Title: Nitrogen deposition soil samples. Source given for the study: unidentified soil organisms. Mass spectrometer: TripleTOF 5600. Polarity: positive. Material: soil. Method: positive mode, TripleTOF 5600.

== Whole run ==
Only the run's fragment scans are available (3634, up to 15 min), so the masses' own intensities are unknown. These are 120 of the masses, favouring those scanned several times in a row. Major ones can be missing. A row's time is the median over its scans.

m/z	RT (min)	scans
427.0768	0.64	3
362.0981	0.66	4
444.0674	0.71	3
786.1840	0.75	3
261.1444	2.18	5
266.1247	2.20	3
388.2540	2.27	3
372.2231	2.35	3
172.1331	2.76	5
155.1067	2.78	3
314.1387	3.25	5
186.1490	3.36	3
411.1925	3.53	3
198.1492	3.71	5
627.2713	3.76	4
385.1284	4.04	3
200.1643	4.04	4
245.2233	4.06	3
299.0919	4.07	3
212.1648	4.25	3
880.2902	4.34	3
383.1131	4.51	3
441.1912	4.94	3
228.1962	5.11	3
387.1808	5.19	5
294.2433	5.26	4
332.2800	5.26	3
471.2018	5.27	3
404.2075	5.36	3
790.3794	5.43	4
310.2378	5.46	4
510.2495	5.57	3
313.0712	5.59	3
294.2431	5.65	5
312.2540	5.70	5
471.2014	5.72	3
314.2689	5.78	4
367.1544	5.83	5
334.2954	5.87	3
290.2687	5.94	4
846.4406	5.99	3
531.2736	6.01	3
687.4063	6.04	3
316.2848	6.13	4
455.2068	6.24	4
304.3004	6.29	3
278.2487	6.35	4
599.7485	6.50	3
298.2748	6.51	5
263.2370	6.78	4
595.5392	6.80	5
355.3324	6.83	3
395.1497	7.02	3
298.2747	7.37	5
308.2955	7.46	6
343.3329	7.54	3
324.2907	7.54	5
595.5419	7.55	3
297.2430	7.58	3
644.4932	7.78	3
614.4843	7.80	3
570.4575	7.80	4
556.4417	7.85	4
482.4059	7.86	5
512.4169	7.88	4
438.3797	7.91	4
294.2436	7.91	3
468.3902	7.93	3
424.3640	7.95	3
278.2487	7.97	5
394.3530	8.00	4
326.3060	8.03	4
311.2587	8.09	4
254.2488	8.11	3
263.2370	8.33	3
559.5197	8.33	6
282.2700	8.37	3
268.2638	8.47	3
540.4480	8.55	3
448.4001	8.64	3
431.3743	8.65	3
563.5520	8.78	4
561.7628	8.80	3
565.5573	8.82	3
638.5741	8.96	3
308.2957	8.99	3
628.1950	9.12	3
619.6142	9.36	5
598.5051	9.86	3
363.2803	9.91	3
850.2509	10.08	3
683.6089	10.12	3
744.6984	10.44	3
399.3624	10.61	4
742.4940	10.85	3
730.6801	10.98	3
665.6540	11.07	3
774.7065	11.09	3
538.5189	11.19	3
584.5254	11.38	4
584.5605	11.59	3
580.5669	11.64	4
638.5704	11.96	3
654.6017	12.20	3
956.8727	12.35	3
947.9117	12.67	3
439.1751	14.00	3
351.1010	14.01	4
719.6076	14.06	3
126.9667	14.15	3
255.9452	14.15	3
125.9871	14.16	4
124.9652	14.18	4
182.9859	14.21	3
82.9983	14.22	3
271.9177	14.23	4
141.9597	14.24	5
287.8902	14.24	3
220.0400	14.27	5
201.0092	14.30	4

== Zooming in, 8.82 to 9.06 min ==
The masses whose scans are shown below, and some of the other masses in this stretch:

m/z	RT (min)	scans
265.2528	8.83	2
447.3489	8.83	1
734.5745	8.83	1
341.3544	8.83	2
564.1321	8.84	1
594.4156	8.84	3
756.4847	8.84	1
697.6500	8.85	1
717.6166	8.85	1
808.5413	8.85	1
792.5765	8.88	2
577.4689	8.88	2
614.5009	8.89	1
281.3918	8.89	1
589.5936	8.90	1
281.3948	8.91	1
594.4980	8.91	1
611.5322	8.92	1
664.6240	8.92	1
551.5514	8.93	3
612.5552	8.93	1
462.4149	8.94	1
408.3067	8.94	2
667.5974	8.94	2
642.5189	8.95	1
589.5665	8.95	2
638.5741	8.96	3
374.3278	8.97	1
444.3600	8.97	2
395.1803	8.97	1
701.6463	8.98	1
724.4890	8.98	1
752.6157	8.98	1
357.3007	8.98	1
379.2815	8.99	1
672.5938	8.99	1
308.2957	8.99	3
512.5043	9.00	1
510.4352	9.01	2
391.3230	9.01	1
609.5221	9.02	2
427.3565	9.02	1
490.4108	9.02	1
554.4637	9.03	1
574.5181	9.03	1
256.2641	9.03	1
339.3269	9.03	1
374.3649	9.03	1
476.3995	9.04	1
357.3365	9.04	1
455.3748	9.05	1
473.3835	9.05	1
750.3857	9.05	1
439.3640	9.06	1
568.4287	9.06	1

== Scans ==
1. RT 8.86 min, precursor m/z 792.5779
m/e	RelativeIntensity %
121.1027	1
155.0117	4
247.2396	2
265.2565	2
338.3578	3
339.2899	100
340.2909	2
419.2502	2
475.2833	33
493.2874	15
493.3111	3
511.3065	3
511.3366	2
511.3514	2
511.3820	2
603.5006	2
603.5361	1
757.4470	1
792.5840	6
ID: Ion formula probably C42H83NO10P+.
Peak assignments: 792.5840 C42H83NO10P+ precursor | 475.2833 C24H44O7P+ | 339.2899 C21H39O3+

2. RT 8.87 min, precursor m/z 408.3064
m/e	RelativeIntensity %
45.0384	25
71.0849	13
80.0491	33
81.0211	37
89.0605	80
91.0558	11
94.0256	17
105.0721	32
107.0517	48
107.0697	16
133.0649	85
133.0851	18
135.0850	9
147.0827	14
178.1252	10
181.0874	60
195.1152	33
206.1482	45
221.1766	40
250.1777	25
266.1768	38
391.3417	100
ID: Ion formula probably C22H43NNaO4+. Another ion of the same compound would help confirm this. (p = 0.56).
Peak assignments: 250.1777 C13H25NNaO2+ (loss of C9H18O2) | 221.1766 C11H25O4+ (loss of C11H18NNa) | 181.0874 C10H13O3+ | 133.0649 C9H9O+ | 107.0697 C4H11O3+ | 94.0256 C3H5NNaO+ | 91.0558 C7H7+ | 80.0491 C5H6N+ | 71.0849 C5H11+

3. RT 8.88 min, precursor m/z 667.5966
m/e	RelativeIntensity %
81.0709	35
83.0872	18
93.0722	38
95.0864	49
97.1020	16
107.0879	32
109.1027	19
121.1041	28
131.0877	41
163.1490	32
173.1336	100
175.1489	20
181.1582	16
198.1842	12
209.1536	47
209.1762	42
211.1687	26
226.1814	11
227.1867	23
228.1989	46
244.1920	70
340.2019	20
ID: By mass alone: 173.1336 C13H17+, 163.1490 C12H19+, 109.1027 C8H13+, 97.1020 C7H13+, 95.0864 C7H11+, 83.0872 C6H11+, 81.0709 C6H9+.

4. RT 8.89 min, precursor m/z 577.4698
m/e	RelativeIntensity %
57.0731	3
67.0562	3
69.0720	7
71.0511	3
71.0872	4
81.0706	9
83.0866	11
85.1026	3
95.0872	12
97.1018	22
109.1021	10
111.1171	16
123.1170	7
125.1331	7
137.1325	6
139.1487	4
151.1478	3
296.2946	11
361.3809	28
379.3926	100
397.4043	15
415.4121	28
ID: Level 3: C32H64O8 | [M+H]+ | CC(O)CCCCCCCCCCCCCCCCCCCCCC(O)CCOC1OC(CO)C(O)C(O)C1O or isomer Chain, branch and double-bond positions are not determined. Belongs to Fatty Acyls.
Peak assignments: 397.4043 C26H53O2+ (loss of C6H12O6) | 379.3926 C26H51O+ (loss of C6H14O7) | 151.1478 C11H19+ | 139.1487 C10H19+ | 137.1325 C10H17+ | 125.1331 C9H17+ | 123.1170 C9H15+ | 111.1171 C8H15+ | 109.1021 C8H13+ | 97.1018 C7H13+ | 95.0872 C7H11+

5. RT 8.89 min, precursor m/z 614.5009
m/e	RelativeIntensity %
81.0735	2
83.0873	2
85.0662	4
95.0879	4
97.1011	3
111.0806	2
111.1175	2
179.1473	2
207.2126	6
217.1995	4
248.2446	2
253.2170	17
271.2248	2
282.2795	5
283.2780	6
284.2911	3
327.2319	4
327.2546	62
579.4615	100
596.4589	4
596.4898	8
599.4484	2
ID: C35H68NO7+; most likely C35H64O7 as [M+NH4]+. No structure assigned. (p = 0.88). Class: Glycerolipids.
Peak assignments: 596.4898 C35H66NO6+ (loss of H2O) | 579.4615 C35H63O6+ (loss of H2O + NH3) | 327.2546 C19H35O4+ | 327.2319 C22H31O2+ | 282.2795 C18H36NO+ | 253.2170 C16H29O2+ | 207.2126 C15H27+ | 85.0662 C5H9O+

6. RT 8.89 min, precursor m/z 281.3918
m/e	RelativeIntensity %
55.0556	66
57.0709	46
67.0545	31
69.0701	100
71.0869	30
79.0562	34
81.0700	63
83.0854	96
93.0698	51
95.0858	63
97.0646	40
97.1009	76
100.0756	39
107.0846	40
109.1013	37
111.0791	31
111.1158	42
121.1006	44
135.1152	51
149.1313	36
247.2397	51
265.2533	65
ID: By mass alone: 71.0869 C5H11+, 69.0701 C5H9+, 67.0545 C5H7+, 57.0709 C4H9+, 55.0556 C4H7+.

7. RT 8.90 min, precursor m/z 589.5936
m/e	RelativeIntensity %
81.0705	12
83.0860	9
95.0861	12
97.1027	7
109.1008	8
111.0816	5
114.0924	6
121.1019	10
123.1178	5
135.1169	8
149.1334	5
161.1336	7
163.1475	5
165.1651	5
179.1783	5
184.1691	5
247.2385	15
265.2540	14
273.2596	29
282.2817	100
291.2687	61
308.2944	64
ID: By mass alone: 165.1651 C12H21+, 161.1336 C12H17+, 149.1334 C11H17+, 123.1178 C9H15+, 121.1019 C9H13+, 97.1027 C7H13+, 95.0861 C7H11+, 83.0860 C6H11+, 81.0705 C6H9+.

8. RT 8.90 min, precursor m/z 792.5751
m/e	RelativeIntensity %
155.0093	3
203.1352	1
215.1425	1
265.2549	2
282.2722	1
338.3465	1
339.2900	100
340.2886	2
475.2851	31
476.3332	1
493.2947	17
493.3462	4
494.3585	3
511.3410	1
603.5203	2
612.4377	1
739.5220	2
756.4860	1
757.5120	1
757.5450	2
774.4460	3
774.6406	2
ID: Ion formula probably C42H83NO10P+.
Peak assignments: 493.2947 C24H46O8P+ | 475.2851 C24H44O7P+ | 339.2900 C21H39O3+

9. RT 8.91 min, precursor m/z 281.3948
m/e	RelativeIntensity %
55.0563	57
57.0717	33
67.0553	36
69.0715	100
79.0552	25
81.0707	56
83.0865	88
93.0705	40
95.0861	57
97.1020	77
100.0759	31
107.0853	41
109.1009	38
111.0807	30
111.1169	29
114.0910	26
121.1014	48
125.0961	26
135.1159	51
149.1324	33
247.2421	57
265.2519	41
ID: By mass alone: 81.0707 C6H9+, 79.0552 C6H7+, 69.0715 C5H9+, 67.0553 C5H7+.

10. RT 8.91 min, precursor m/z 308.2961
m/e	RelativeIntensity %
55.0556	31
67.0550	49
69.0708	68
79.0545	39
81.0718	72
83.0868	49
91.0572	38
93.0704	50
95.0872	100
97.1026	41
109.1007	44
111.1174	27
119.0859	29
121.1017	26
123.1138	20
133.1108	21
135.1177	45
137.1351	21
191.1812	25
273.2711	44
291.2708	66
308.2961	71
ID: C20H38NO+; most likely C20H37NO as [M+H]+. No structure assigned. (p = 0.84).
Peak assignments: 308.2961 C20H38NO+ precursor | 291.2708 C20H35O+ (loss of NH3) | 191.1812 C14H23+ (loss of C6H15NO) | 135.1177 C10H15+ (loss of C10H23NO) | 121.1017 C9H13+ (loss of C11H25NO) | 119.0859 C9H11+ | 111.1174 C8H15+ (loss of C12H23NO) | 109.1007 C8H13+ (loss of C12H25NO) | 97.1026 C7H13+ | 95.0872 C7H11+ | 93.0704 C7H9+ | 83.0868 C6H11+ | 79.0545 C6H7+ | 69.0708 C5H9+ | 67.0550 C5H7+ | 55.0556 C4H7+

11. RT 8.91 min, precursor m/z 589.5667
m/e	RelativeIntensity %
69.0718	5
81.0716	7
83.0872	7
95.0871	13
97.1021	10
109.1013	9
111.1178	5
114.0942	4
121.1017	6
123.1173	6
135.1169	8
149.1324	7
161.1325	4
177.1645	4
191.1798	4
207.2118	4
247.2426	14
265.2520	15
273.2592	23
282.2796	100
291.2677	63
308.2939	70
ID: Ion formula probably C38H73N2O2+. (p = 0.71).
Peak assignments: 308.2939 C20H38NO+ | 291.2677 C20H35O+ | 282.2796 C18H36NO+ | 273.2592 C20H33+ | 265.2520 C18H33O+ | 247.2426 C18H31+ | 191.1798 C14H23+ | 161.1325 C12H17+ | 149.1324 C11H17+ | 135.1169 C10H15+ | 123.1173 C9H15+ | 121.1017 C9H13+ | 111.1178 C8H15+ | 109.1013 C8H13+ | 97.1021 C7H13+ | 95.0871 C7H11+ | 83.0872 C6H11+ | 81.0716 C6H9+

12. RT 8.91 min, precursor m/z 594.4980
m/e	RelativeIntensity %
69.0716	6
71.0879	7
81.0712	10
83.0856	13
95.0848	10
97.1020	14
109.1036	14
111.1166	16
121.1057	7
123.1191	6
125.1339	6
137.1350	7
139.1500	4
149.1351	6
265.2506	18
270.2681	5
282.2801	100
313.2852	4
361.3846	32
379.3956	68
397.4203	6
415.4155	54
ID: Appears at about the same time as scan 4, and the two masses fit one molecule, C32H64O8, as [M+H]+ there and [M+NH4]+ here. So this ion is probably C32H68NO8+.
Peak assignments: 415.4155 C26H55O3+ (loss of C6H13NO5) | 282.2801 C18H36NO+ | 265.2506 C18H33O+ | 139.1500 C10H19+ | 125.1339 C9H17+ | 111.1166 C8H15+ | 97.1020 C7H13+ | 95.0848 C7H11+ | 83.0856 C6H11+ | 81.0712 C6H9+ | 69.0716 C5H9+

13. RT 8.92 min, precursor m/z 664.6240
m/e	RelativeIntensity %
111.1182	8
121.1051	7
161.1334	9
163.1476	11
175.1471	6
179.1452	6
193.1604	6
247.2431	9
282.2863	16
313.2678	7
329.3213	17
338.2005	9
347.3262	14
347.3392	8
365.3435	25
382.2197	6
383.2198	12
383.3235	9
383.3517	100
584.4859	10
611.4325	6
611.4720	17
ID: Ion formula probably C42H82NO4+. (p = 0.64).
Possible structures for C42H78O4 [M+NH4]+ (probability): 9-[(9Z,12Z)-heptadeca-9,12-dienoyl]oxypentacosanoic acid, CCCCC=CCC=CCCCCCCCC(=O)OC(CCCCCCCCCCCCCCCC)CCCCCCCC(=O)O, p=0.06 | 6-[(Z)-octadec-9-enoyl]oxyhexyl (Z)-octadec-9-enoate, CCCCCCCCC=CCCCCCCCC(=O)OCCCCCCOC(=O)CCCCCCCC=CCCCCCCCC, p=0.05 | other, p=0.89
Peak assignments: 383.3517 C24H47O3+ | 365.3435 C24H45O2+ | 329.3213 C24H41+ | 247.2431 C18H31+ | 193.1604 C13H21O+ | 179.1452 C12H19O+ | 175.1471 C13H19+ | 163.1476 C12H19+ | 161.1334 C12H17+ | 111.1182 C8H15+

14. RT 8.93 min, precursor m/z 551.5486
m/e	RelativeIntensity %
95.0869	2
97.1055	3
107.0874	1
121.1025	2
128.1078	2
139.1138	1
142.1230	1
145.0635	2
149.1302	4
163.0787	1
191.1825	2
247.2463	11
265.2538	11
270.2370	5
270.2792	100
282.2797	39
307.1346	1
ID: Ion formula C35H71N2O2+; adduct and structure open. (p = 0.99).
Peak assignments: 282.2797 C18H36NO+ | 270.2792 C17H36NO+ | 265.2538 C18H33O+

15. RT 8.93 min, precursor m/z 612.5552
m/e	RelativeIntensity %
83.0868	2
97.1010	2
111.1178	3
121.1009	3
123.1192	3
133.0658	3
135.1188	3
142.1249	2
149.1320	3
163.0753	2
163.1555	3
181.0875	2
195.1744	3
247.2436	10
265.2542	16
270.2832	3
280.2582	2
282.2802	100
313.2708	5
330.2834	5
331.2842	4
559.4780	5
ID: Ion formula probably C37H74NO5+. This scan alone may not settle the call. (p = 0.75).
Peak assignments: 282.2802 C18H36NO+ | 265.2542 C18H33O+ | 247.2436 C18H31+

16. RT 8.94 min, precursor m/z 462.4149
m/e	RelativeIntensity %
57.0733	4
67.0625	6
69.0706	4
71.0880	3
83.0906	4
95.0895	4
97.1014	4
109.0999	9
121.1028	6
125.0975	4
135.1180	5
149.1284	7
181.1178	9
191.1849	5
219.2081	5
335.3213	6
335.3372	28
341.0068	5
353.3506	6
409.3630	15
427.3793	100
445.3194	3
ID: Tentatively the lipid MG 23:0;O (C26H52O5, [M+NH4]+). This scan alone may not settle the call. (p = 0.51).
Peak assignments: 427.3793 C26H51O4+ (loss of H2O + NH3) | 135.1180 C10H15+ | 125.0975 C8H13O+ | 121.1028 C9H13+ | 109.0999 C8H13+ | 97.1014 C7H13+ | 69.0706 C5H9+

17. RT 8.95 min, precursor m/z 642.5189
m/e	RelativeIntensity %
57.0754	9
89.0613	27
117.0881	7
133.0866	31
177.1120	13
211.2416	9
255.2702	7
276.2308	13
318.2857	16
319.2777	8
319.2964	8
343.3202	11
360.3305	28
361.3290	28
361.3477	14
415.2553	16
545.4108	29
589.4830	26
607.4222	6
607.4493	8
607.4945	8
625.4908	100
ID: Neutral losses: NH3 to 625.4908. By mass alone: 89.0613 C4H9O2+. Possible markers: 89.0613 (polyethylene glycol unit).

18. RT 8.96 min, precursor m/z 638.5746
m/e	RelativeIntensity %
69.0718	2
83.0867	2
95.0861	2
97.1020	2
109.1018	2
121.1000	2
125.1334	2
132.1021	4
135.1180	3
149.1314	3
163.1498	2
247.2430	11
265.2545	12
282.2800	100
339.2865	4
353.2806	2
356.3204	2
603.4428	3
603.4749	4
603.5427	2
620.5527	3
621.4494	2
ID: C39H76NO5+; most likely C39H75NO5 as [M+H]+. No structure assigned. (p = 0.70). Class: Glycerolipids.
Peak assignments: 282.2800 C18H36NO+ | 265.2545 C18H33O+ | 247.2430 C18H31+

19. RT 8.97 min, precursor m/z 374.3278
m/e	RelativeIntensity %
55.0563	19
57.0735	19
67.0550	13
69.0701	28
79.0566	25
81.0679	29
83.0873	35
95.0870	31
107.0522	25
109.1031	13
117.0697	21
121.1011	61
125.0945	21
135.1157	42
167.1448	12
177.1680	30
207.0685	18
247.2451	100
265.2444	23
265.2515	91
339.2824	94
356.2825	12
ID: Ion formula C21H44NO4+; adduct and structure open. This scan alone may not settle the call. Some main peaks are unassigned, so the spectrum may be mixed.

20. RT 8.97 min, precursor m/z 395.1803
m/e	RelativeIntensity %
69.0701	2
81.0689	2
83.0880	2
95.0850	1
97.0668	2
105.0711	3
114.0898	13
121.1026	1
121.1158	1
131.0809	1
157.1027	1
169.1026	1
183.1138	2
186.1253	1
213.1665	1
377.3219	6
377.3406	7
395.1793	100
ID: By mass alone: 131.0809 C5H11N2O2+, 121.1026 C9H13+, 69.0701 C5H9+.

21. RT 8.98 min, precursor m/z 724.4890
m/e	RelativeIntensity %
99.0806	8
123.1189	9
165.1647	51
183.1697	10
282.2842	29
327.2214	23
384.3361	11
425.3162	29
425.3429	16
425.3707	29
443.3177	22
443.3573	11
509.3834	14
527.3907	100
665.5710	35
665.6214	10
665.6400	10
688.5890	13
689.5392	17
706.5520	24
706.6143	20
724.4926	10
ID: By mass alone: 165.1647 C12H21+.

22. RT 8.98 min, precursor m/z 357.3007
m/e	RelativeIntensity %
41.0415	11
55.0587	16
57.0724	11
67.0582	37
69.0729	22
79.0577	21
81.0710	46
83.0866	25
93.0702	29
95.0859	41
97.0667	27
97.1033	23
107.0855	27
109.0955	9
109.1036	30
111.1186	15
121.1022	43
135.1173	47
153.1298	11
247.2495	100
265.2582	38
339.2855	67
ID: Ion formula probably C21H41O4+. Another ion of the same compound would help confirm this.

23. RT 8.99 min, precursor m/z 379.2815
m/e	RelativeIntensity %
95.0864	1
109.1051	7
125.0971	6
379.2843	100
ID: Ion formula C21H40NaO4+; adduct and structure open. (p = 0.94). Class: Glycerolipids. Another ion of the same compound would help confirm this.
Peak assignments: 379.2843 C21H40NaO4+ precursor | 125.0971 C8H13O+ | 95.0864 C7H11+

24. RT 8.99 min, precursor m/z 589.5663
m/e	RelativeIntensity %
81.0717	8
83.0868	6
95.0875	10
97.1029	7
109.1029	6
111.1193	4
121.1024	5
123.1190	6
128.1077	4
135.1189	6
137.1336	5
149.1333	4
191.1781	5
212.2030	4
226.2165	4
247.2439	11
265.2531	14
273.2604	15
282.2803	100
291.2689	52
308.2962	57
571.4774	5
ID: C38H73N2O2+; most likely C38H72N2O2 as [M+H]+. No structure assigned. (p = 0.71).
Peak assignments: 308.2962 C20H38NO+ | 291.2689 C20H35O+ | 282.2803 C18H36NO+ | 273.2604 C20H33+ | 265.2531 C18H33O+ | 247.2439 C18H31+ | 226.2165 C14H28NO+ | 191.1781 C14H23+ | 149.1333 C11H17+ | 137.1336 C10H17+ | 128.1077 C7H14NO+ | 121.1024 C9H13+ | 109.1029 C8H13+ | 97.1029 C7H13+ | 83.0868 C6H11+

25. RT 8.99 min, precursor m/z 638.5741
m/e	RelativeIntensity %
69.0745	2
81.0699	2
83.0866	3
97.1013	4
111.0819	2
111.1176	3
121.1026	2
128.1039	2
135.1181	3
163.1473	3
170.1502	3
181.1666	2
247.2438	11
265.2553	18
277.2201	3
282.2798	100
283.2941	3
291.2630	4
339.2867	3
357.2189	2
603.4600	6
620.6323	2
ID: Ion formula C39H76NO5+; adduct and structure open. (p = 0.99). Class: Glycerolipids.
Peak assignments: 282.2798 C18H36NO+ | 265.2553 C18H33O+ | 247.2438 C18H31+

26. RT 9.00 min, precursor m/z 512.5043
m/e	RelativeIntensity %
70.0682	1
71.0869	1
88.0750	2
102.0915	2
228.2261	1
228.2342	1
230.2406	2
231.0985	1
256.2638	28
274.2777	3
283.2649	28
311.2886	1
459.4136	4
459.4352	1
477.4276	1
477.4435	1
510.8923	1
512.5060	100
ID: Ion formula C32H66NO3+; adduct and structure open. (p = 0.99).
Peak assignments: 512.5060 C32H66NO3+ precursor | 283.2649 C18H35O2+ | 256.2638 C16H34NO+ | 102.0915 C5H12NO+ | 88.0750 C4H10NO+

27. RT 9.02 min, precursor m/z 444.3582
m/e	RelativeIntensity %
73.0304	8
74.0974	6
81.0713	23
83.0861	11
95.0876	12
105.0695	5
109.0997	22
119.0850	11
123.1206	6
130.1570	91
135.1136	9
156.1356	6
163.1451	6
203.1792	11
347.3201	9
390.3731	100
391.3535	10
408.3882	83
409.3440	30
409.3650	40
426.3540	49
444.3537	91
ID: By mass alone: 83.0861 C6H11+, 81.0713 C6H9+, 74.0974 C4H12N+.

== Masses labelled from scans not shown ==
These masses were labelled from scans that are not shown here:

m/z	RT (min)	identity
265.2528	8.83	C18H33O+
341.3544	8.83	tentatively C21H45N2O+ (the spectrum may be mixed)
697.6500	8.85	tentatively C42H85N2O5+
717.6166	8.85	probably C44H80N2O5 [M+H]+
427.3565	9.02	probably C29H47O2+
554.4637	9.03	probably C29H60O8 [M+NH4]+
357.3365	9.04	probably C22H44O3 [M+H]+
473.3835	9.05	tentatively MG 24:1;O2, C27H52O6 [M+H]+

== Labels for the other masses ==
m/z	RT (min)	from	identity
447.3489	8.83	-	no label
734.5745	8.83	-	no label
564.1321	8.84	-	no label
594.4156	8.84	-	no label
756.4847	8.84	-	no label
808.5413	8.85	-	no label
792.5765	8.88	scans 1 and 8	tentatively C42H83NO10P+
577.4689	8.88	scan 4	tentatively CC(O)CCCCCCCCCCCCCCCCCCCCCC(O)CCOC1OC(CO)C(O)C(O)C1O or an isomer, C32H64O8 [M+H]+
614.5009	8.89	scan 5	probably C35H64O7 [M+NH4]+
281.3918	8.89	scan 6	no label
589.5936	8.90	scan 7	no label
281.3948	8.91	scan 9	no label
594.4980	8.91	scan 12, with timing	probably [M+NH4]+ of the molecule that gives 577.4689 (C32H64O8)
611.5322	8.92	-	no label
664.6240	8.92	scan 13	tentatively C42H82NO4+
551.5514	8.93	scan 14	C35H71N2O2+
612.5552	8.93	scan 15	tentatively C37H74NO5+
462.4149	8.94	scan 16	tentatively MG 23:0;O, C26H52O5 [M+NH4]+
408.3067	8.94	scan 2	tentatively C22H43NNaO4+
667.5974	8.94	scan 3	no label
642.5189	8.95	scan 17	no label
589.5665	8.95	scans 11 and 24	probably C38H72N2O2 [M+H]+
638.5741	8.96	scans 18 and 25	probably C39H75NO5 [M+H]+
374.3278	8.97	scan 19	probably C21H44NO4+ (the spectrum may be mixed)
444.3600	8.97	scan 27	no label
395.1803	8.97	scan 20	no label
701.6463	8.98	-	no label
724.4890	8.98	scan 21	no label
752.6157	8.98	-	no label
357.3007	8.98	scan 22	tentatively C21H41O4+
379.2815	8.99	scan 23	probably C21H40NaO4+
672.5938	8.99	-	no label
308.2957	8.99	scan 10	probably C20H37NO [M+H]+
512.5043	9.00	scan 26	C32H66NO3+
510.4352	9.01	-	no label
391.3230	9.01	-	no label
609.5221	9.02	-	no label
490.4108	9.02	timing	probably [M+NH4]+ of the molecule that gives 473.3835 (tentatively MG 24:1;O2)
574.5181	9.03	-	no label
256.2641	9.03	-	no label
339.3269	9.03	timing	probably [M+H-H2O]+ of the molecule that gives 357.3365 (C22H44O3)
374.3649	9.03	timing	probably [M+NH4]+ of the molecule that gives 357.3365 (C22H44O3)
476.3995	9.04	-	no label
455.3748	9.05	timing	probably [M+H-H2O]+ of the molecule that gives 473.3835 (tentatively MG 24:1;O2)
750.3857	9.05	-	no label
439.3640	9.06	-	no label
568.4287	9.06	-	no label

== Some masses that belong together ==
- At 8.88 min, 2 masses probably come from one molecule, tentatively CC(O)CCCCCCCCCCCCCCCCCCCCCC(O)CCOC1OC(CO)C(O)C(O)C1O or an isomer (C32H64O8): 577.4689 [M+H]+ and 594.4980 [M+NH4]+.
- At 9.04 min, 3 masses probably come from one molecule, C22H44O3: 357.3365 [M+H]+, 374.3649 [M+NH4]+ and 339.3269 [M+H-H2O]+.
- At 9.05 min, 3 masses probably come from one molecule, tentatively MG 24:1;O2 (C27H52O6): 473.3835 [M+H]+, 490.4108 [M+NH4]+ and 455.3748 [M+H-H2O]+.